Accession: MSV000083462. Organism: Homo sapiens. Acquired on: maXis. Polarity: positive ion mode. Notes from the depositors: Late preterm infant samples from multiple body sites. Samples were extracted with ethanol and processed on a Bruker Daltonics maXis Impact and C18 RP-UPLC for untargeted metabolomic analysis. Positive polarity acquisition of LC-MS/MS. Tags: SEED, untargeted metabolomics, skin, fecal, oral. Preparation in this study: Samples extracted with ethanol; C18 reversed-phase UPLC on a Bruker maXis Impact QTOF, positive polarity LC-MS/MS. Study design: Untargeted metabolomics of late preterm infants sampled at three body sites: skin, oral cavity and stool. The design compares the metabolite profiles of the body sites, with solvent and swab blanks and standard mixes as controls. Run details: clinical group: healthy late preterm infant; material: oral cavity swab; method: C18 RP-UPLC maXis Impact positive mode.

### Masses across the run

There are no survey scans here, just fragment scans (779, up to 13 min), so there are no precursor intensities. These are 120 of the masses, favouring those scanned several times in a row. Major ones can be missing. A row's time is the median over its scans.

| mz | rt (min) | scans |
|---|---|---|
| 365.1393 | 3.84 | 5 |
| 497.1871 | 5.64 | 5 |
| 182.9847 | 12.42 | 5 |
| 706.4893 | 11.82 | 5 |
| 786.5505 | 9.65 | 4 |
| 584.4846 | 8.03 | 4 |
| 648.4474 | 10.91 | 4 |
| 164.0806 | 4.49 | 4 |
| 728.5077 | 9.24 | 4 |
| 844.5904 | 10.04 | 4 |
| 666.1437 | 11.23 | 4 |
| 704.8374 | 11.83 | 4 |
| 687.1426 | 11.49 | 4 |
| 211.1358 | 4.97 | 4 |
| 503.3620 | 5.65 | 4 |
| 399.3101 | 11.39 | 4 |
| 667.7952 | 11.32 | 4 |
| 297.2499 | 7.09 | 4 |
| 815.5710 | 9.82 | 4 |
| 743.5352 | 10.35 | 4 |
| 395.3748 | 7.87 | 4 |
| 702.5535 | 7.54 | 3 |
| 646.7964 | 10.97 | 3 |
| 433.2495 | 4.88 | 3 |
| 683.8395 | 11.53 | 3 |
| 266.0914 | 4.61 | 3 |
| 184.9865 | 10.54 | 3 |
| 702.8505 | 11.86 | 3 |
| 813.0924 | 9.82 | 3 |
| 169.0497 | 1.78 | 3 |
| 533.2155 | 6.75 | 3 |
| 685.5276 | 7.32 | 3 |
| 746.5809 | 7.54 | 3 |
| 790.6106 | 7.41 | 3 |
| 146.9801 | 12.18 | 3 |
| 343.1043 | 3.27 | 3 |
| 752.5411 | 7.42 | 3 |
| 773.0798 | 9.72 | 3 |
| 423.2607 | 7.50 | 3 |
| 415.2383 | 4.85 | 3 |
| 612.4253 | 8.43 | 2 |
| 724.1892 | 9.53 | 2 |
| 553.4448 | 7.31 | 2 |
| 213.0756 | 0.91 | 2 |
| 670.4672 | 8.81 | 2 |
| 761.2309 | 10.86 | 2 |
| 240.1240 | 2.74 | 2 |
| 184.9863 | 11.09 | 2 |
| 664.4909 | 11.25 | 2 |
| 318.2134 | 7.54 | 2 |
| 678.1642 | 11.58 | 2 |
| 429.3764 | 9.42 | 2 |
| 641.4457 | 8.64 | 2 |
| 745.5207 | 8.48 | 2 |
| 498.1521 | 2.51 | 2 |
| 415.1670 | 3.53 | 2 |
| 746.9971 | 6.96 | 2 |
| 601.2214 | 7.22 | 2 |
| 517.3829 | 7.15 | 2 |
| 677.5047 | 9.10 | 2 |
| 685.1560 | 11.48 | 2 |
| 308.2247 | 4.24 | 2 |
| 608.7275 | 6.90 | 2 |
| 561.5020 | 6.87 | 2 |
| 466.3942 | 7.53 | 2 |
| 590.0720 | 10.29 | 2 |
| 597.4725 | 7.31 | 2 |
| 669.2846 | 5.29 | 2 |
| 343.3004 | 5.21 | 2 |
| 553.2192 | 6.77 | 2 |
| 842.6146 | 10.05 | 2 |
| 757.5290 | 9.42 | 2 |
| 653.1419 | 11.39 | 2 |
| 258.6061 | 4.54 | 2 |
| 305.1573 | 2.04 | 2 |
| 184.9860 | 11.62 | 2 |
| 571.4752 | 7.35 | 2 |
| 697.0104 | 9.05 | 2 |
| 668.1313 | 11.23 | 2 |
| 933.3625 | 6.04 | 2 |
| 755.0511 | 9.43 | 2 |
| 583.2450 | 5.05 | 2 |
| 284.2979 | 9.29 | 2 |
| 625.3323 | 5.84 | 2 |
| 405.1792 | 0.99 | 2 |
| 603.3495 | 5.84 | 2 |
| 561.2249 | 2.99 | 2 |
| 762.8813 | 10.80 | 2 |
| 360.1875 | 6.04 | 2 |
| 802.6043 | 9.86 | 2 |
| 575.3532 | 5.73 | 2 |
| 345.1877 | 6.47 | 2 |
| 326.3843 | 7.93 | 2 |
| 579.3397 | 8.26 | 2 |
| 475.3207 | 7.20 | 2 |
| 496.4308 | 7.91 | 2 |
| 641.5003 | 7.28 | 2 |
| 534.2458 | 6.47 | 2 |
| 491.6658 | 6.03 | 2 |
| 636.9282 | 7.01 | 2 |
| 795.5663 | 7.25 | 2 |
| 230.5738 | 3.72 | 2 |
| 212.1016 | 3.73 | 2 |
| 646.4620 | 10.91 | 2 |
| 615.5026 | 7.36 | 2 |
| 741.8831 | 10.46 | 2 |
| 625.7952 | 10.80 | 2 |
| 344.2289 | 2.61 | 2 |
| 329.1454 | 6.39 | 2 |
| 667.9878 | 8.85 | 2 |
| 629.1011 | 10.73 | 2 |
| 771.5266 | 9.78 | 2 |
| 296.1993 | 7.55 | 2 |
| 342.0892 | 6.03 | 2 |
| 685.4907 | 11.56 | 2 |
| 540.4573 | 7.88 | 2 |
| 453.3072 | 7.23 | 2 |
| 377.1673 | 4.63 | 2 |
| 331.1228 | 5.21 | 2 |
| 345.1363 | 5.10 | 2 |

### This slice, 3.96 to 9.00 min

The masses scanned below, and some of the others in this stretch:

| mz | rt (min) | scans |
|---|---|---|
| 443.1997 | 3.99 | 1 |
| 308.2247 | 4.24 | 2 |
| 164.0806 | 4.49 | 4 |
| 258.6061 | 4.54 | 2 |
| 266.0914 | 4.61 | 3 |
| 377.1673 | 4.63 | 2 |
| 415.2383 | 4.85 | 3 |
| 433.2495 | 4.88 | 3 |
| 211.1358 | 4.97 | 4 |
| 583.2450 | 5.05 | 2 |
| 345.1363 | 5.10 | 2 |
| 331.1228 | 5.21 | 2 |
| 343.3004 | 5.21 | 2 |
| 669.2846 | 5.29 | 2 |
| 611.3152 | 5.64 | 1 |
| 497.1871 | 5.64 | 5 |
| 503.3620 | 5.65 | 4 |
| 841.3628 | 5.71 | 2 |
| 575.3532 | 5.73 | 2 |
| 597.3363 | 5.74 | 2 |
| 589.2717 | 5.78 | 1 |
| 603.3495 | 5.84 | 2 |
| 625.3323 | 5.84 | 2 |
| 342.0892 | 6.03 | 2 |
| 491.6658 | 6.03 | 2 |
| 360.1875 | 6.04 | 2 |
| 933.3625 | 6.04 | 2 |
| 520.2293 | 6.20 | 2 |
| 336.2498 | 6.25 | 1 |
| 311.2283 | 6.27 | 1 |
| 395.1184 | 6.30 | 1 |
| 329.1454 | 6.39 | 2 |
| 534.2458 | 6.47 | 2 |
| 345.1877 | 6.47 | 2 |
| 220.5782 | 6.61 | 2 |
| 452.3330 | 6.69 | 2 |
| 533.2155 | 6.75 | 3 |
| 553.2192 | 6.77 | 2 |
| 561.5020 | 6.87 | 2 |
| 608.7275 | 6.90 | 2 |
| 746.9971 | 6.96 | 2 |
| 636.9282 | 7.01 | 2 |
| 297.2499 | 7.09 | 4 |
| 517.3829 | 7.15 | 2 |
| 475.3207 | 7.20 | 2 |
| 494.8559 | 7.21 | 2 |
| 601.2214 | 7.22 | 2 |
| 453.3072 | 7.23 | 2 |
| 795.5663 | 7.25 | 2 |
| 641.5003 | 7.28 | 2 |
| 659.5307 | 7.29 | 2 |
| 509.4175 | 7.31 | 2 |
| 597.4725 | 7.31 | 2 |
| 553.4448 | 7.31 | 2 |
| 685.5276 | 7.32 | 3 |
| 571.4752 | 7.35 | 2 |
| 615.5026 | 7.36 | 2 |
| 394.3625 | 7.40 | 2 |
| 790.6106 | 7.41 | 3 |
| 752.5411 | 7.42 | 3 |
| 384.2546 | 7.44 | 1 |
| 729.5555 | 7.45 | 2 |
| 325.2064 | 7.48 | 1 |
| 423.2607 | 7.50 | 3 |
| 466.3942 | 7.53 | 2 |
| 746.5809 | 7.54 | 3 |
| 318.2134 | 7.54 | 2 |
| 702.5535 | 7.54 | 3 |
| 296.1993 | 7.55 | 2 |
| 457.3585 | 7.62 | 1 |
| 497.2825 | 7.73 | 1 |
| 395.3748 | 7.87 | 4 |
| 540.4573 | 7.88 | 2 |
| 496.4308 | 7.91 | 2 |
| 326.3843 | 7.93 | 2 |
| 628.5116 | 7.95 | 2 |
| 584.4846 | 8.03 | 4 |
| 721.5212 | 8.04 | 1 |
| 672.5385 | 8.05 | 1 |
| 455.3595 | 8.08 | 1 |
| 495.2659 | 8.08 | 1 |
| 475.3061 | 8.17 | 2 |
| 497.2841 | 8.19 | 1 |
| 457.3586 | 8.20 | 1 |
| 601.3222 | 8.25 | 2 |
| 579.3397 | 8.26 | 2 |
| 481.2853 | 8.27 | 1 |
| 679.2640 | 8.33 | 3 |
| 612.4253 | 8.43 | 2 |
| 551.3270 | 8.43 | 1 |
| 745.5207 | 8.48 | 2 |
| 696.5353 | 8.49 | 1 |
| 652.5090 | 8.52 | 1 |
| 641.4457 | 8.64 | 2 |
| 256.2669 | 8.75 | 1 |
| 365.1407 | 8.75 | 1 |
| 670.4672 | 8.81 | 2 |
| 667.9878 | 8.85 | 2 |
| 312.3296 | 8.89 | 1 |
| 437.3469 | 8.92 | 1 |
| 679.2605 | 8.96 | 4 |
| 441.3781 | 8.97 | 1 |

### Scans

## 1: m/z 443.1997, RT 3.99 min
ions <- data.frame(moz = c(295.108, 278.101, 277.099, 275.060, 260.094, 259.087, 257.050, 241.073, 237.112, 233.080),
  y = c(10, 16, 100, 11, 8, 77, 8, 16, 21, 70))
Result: Formula candidates: C24H31N2O4S+, score 0.09.

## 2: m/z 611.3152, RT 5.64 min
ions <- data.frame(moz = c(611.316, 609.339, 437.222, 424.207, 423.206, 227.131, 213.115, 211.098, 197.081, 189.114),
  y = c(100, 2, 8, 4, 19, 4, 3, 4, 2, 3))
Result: Unassigned.

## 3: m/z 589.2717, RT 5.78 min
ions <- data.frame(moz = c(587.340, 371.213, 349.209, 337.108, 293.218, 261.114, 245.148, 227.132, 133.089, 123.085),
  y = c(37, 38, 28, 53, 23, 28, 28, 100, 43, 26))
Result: Unassigned.

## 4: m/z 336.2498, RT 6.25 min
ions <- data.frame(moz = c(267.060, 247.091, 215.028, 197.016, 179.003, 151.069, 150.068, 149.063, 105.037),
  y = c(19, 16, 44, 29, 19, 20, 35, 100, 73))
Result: Tentative composition C20H34NO3+. A better scan would help confirm this. Much of the strong signal is not assigned to this ion.

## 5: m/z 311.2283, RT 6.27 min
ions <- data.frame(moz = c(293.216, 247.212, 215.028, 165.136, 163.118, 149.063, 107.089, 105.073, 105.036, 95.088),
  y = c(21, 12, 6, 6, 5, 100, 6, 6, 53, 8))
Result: Precursor loses H2O to 293.216, CH2O2 + H2O to 247.212.

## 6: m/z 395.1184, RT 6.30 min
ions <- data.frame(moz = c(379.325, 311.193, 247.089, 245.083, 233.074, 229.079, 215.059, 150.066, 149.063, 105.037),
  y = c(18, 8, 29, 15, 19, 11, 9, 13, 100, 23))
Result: Formula candidates: C19H18F3N2O4+, score 0.20; C20H19N4O3S+, score 0.10.

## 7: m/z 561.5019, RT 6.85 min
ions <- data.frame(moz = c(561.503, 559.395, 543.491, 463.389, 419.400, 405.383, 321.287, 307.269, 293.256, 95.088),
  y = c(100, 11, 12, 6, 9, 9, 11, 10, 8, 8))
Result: Precursor loses H2O to 543.491.

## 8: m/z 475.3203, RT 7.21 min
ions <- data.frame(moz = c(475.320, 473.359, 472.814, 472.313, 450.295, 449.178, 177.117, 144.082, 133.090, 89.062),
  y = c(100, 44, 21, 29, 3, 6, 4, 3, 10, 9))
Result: Tentative composition C27H43N2O5+. This spectrum alone may not be enough to confirm it.

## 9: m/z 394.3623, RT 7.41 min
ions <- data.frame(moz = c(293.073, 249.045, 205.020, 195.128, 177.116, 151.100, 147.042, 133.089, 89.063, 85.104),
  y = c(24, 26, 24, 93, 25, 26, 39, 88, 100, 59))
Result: Unassigned.

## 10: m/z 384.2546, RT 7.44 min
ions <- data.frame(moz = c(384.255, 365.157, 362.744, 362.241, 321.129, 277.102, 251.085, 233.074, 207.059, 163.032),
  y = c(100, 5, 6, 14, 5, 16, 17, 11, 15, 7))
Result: Reads as calcium adduct ion (CaC16H39N3O3Na+).

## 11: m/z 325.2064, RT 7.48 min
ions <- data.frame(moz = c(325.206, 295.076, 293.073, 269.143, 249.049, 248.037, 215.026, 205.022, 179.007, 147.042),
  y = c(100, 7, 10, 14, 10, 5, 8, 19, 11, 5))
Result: Reads as metal adduct ion.

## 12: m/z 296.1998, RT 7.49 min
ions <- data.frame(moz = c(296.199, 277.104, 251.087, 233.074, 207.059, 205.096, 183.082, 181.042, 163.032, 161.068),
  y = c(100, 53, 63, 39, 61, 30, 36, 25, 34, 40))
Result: Not annotated.

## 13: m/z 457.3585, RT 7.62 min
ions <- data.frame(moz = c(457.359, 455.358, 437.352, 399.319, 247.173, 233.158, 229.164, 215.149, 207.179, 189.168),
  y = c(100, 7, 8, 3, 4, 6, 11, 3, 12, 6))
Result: Precursor loses HF to 437.352.

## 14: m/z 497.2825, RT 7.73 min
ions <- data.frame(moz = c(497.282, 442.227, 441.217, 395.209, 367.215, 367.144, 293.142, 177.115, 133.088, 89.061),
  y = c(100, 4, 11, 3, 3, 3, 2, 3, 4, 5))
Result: Precursor loses C4H8 to 441.217. Low-mass fragments fit 89.061 C4H9O2+. Often a marker: 89.061 (polyethylene glycol unit); isomers are possible.

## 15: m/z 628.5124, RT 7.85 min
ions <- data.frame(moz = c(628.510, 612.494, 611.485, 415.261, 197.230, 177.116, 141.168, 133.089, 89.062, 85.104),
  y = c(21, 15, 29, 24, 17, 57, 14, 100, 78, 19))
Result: Precursor loses NH3 to 611.485.

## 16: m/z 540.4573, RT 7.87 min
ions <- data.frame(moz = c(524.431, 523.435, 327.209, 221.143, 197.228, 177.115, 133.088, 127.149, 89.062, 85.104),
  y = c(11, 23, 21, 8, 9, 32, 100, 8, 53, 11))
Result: Tentative composition C32H62NO5+. A better scan would help confirm this.
Fragment ions: 524.431 C31H58NO5+; 523.435 C32H59O5+; 197.228 C14H29+; 127.149 C9H19+

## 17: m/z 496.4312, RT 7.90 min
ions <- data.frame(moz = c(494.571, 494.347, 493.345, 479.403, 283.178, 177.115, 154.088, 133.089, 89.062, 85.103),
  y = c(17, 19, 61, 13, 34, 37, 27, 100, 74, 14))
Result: Precursor loses NH3 to 479.403. Low-mass fragments fit 154.088 C8H12NO2+, 85.103 C6H13+.

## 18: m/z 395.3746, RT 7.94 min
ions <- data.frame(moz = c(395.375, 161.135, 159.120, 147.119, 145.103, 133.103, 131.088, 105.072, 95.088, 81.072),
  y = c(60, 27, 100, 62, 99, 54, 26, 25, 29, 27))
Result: No annotation.

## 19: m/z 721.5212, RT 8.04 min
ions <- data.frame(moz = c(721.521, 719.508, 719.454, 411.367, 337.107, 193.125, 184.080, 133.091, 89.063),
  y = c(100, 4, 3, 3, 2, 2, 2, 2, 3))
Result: Tentative composition C40H74NaO9+. Another ion of the same compound would help confirm this.

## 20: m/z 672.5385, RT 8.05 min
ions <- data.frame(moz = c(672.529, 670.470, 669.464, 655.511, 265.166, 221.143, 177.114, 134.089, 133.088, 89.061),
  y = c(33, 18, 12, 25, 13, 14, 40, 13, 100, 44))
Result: Tentative composition C38H74NO8+. A better scan would help confirm this.
Fragment ions: 655.511 C38H71O8+; 265.166 C12H25O6+

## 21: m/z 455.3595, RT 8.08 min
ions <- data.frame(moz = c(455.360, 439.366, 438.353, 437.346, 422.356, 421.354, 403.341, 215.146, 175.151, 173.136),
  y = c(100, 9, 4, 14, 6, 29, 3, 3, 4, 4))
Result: Precursor loses H2O to 437.346.

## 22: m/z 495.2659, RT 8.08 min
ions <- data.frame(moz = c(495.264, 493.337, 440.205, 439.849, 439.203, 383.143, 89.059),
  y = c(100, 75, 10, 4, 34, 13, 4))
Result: Tentative composition C30H40O4P+. A better scan would help confirm this.

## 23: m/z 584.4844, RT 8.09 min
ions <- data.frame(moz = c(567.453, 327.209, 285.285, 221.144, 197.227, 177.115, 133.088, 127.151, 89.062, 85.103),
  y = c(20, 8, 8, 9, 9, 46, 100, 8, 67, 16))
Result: Precursor loses NH3 to 567.453.

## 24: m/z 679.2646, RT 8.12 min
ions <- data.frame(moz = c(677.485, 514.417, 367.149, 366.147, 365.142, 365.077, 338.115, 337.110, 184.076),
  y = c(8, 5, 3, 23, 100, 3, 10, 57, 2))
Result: Formula candidates: C37H40N2NaO9+, score 0.12.

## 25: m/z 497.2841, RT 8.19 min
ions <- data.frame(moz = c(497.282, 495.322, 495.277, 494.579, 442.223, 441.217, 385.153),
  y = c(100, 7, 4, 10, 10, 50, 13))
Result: C28H43NaO4P+; most likely C28H43O4P as [M+Na]+. No structure assigned. Class: Organic phosphoric acids and derivatives. Another ion of the same compound would help confirm this.
Fragment ions: 441.217 C24H35NaO4P+; 385.153 C20H27NaO4P+

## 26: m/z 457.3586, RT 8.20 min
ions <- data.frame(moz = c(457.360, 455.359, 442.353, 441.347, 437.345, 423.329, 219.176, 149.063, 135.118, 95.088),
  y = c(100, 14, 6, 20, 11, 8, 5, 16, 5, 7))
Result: Tentative composition C30H47O3+. What was isolated is the M+2 isotope of that ion.

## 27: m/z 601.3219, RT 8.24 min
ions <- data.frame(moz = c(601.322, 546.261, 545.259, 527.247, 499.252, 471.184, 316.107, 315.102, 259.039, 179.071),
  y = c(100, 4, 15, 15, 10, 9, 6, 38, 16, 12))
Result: Formula candidates: C30H49O12+, score 0.25. Precursor loses C4H8 to 545.259.

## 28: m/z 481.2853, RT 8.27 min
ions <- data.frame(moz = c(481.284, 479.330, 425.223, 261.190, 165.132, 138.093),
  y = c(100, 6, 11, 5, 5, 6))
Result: Tentative composition C32H37N2O2+. A better scan would help confirm this.
Fragment ions: 481.284 C32H37N2O2+ precursor; 425.223 C28H29N2O2+; 138.093 C8H12NO+
Possible structures for C32H36N2O2 [M+H]+ (probability): 4-[4-(4-butoxyanilino)phenyl]-N-(4-butoxyphenyl)aniline, CCCCOc1ccc(Nc2ccc(-c3ccc(Nc4ccc(OCCCC)cc4)cc3)cc2)cc1 (0.06); CCCCn1c2cc3c(=O)c4c(C)cc(C)cc4n(CCCC)c3cc2c(=O)c2c(C)cc(C)cc21 (0.05); 2,5,9-tributyl-12H-quinolino[2,3-b]acridine-7,14-dione, CCCCc1ccc2[nH]c3cc4c(=O)c5cc(CCCC)ccc5n(CCCC)c4cc3c(=O)c2c1 (0.03); other (0.86)

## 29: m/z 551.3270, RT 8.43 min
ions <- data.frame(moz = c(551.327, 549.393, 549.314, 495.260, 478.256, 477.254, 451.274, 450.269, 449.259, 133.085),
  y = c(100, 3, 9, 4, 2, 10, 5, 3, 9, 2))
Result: C33H44FN2O4+; most likely C33H43FN2O4 as [M+H]+. No structure assigned. A better scan would help confirm this.
Fragment ions: 551.327 C33H44FN2O4+ precursor; 495.260 C29H36FN2O4+; 477.254 C29H34FN2O3+
Possible structures for C33H43FN2O4 [M+H]+ (probability): Cc1nc2c(cc(C3CCC(C)(C)CC3)n2C)c(-c2cc(F)c3c(c2C)CCCO3)c1C(OC(C)(C)C)C(=O)O (0.27); other (0.73)

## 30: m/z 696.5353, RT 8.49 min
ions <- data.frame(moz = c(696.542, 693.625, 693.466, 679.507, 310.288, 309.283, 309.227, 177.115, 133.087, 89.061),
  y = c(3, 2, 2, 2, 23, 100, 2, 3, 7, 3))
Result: Tentative composition C36H74NO11+. A better scan would help confirm this. Much of the strong signal is not assigned to this ion.

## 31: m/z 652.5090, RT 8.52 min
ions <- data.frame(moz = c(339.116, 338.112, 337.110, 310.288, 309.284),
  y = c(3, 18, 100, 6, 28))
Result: The ion is C34H70NO10+.

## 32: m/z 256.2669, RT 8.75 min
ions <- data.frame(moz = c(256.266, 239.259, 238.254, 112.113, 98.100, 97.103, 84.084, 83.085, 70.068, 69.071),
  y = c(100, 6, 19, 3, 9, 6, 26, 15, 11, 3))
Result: C16H34NO+; most likely C16H33NO as [M+H]+. No structure assigned.

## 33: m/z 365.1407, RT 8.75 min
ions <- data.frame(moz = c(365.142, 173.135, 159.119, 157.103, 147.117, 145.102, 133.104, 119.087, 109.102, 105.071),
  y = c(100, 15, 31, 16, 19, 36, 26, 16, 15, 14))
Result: Tentative composition C22H21O5+.
Fragment ions: 365.142 C22H21O5+ precursor; 157.103 C12H13+; 147.117 C11H15+; 145.102 C11H13+; 119.087 C9H11+; 109.102 C8H13+; 105.071 C8H9+

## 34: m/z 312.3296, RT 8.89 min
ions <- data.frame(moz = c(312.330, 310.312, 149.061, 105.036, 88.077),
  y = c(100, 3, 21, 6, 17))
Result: The ion is C20H42NO+. A better scan would help confirm this.

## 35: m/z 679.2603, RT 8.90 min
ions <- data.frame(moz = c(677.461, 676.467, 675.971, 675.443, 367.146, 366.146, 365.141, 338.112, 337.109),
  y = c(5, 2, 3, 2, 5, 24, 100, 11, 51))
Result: Formula candidates: C33H43O15+, score 0.44.

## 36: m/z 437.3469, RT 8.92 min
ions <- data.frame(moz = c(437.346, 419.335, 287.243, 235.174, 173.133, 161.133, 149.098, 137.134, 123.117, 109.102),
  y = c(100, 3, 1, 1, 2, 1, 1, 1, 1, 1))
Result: Tentative composition C30H45O2+.
Fragment ions: 437.346 C30H45O2+ precursor; 419.335 C30H43O+; 173.133 C13H17+; 161.133 C12H17+; 149.098 C10H13O+; 137.134 C10H17+; 123.117 C9H15+; 109.102 C8H13+

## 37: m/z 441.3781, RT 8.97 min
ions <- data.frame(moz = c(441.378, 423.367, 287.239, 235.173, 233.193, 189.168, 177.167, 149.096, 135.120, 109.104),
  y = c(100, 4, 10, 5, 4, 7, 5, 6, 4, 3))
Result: The ion is C30H49O2+. A better scan would help confirm this.

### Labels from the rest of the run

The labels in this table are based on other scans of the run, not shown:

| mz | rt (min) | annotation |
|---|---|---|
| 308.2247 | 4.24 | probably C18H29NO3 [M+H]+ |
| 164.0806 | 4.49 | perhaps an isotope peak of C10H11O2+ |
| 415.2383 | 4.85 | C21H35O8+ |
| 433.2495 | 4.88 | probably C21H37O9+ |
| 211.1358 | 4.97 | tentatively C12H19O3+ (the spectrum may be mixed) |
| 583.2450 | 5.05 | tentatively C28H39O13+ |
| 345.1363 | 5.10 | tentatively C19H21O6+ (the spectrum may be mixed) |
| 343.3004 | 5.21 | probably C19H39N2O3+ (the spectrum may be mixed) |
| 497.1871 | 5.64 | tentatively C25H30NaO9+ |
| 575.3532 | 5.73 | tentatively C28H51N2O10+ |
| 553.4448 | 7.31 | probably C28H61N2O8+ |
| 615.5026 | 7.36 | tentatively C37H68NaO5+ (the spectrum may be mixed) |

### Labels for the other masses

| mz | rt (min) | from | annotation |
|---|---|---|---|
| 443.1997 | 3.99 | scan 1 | unassigned |
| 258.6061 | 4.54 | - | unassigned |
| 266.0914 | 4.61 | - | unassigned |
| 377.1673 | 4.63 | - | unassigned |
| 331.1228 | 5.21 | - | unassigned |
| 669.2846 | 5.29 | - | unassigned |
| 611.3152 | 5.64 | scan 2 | unassigned |
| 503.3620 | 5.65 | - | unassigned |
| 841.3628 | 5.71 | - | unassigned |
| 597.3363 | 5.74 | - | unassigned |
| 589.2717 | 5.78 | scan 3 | unassigned |
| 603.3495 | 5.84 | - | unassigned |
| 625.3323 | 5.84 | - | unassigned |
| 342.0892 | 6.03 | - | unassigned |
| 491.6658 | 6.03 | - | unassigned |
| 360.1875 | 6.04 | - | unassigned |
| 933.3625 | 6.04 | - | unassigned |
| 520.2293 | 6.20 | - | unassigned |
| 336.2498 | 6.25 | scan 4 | tentatively C20H34NO3+ (the spectrum may be mixed) |
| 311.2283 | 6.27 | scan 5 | unassigned |
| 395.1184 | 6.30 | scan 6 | unassigned |
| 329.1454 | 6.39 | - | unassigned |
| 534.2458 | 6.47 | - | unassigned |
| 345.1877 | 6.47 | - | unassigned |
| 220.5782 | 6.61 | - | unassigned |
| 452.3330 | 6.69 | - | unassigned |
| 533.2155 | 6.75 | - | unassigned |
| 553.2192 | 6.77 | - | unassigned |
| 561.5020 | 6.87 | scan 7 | unassigned |
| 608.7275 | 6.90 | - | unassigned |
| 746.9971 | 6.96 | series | probably an ethoxylated polymer, in a series with steps of C2H4O |
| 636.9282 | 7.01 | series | probably an ethoxylated polymer, in a series with steps of C2H4O |
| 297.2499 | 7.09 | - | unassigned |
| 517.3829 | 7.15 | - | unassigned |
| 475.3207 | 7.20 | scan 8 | tentatively C27H43N2O5+ |
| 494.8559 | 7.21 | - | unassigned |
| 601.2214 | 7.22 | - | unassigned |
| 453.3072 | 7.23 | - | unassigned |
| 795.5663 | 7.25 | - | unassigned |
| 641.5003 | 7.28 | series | probably an ethoxylated polymer, in a series with steps of C2H4O |
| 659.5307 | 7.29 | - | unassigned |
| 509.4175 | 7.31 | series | probably an ethoxylated polymer, in a series with steps of C2H4O |
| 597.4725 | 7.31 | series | probably an ethoxylated polymer, in a series with steps of C2H4O |
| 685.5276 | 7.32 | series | probably an ethoxylated polymer, in a series with steps of C2H4O |
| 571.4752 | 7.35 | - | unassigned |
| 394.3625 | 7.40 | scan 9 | unassigned |
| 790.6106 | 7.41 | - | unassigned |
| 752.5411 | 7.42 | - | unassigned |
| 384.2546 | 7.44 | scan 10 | probably a calcium adduct ion |
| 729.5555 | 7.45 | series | probably an ethoxylated polymer, in a series with steps of C2H4O |
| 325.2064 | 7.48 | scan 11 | probably a metal adduct ion |
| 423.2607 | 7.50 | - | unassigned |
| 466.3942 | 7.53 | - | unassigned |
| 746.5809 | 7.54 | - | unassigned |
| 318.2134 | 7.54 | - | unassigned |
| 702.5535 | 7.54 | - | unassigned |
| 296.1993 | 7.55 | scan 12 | unassigned |
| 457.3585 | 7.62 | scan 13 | unassigned |
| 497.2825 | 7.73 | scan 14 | unassigned |
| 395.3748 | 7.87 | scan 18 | unassigned |
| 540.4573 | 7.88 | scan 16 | tentatively C32H62NO5+, in a PEG-type series, so probably a contaminant |
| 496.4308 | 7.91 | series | probably an ethoxylated polymer, in a series with steps of C2H4O |
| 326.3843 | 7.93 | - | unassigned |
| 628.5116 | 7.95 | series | probably an ethoxylated polymer, in a series with steps of C2H4O |
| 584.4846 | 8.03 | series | probably an ethoxylated polymer, in a series with steps of C2H4O |
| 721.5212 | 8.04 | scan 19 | tentatively C40H74NaO9+ |
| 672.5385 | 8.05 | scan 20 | tentatively C38H74NO8+, in a PEG-type series, so probably a contaminant |
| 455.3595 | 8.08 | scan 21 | unassigned |
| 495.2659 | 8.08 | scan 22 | tentatively C30H40O4P+ |
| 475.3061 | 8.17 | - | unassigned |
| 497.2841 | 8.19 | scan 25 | probably C28H43O4P [M+Na]+ |
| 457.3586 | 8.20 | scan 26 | perhaps an isotope peak of C30H47O3+ |
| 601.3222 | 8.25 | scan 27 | unassigned |
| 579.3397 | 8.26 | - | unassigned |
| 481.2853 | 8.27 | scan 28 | tentatively C32H37N2O2+ |
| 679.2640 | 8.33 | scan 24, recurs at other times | unassigned (perhaps background, or a peak's tail) |
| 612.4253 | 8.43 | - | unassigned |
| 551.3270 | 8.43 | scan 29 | probably C33H43FN2O4 [M+H]+ |
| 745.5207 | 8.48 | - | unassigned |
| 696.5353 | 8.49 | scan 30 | tentatively C36H74NO11+ (the spectrum may be mixed) |
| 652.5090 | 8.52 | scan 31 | probably C34H70NO10+ |
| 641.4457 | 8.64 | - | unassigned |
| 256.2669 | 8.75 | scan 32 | probably C16H33NO [M+H]+ |
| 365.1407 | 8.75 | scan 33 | tentatively C22H21O5+ |
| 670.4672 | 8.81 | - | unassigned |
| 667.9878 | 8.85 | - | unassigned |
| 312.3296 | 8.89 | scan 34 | probably C20H42NO+ |
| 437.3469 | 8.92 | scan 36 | tentatively C30H45O2+ |
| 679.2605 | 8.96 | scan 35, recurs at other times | unassigned (perhaps background, or a peak's tail) |
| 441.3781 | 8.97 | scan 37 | probably C30H49O2+ |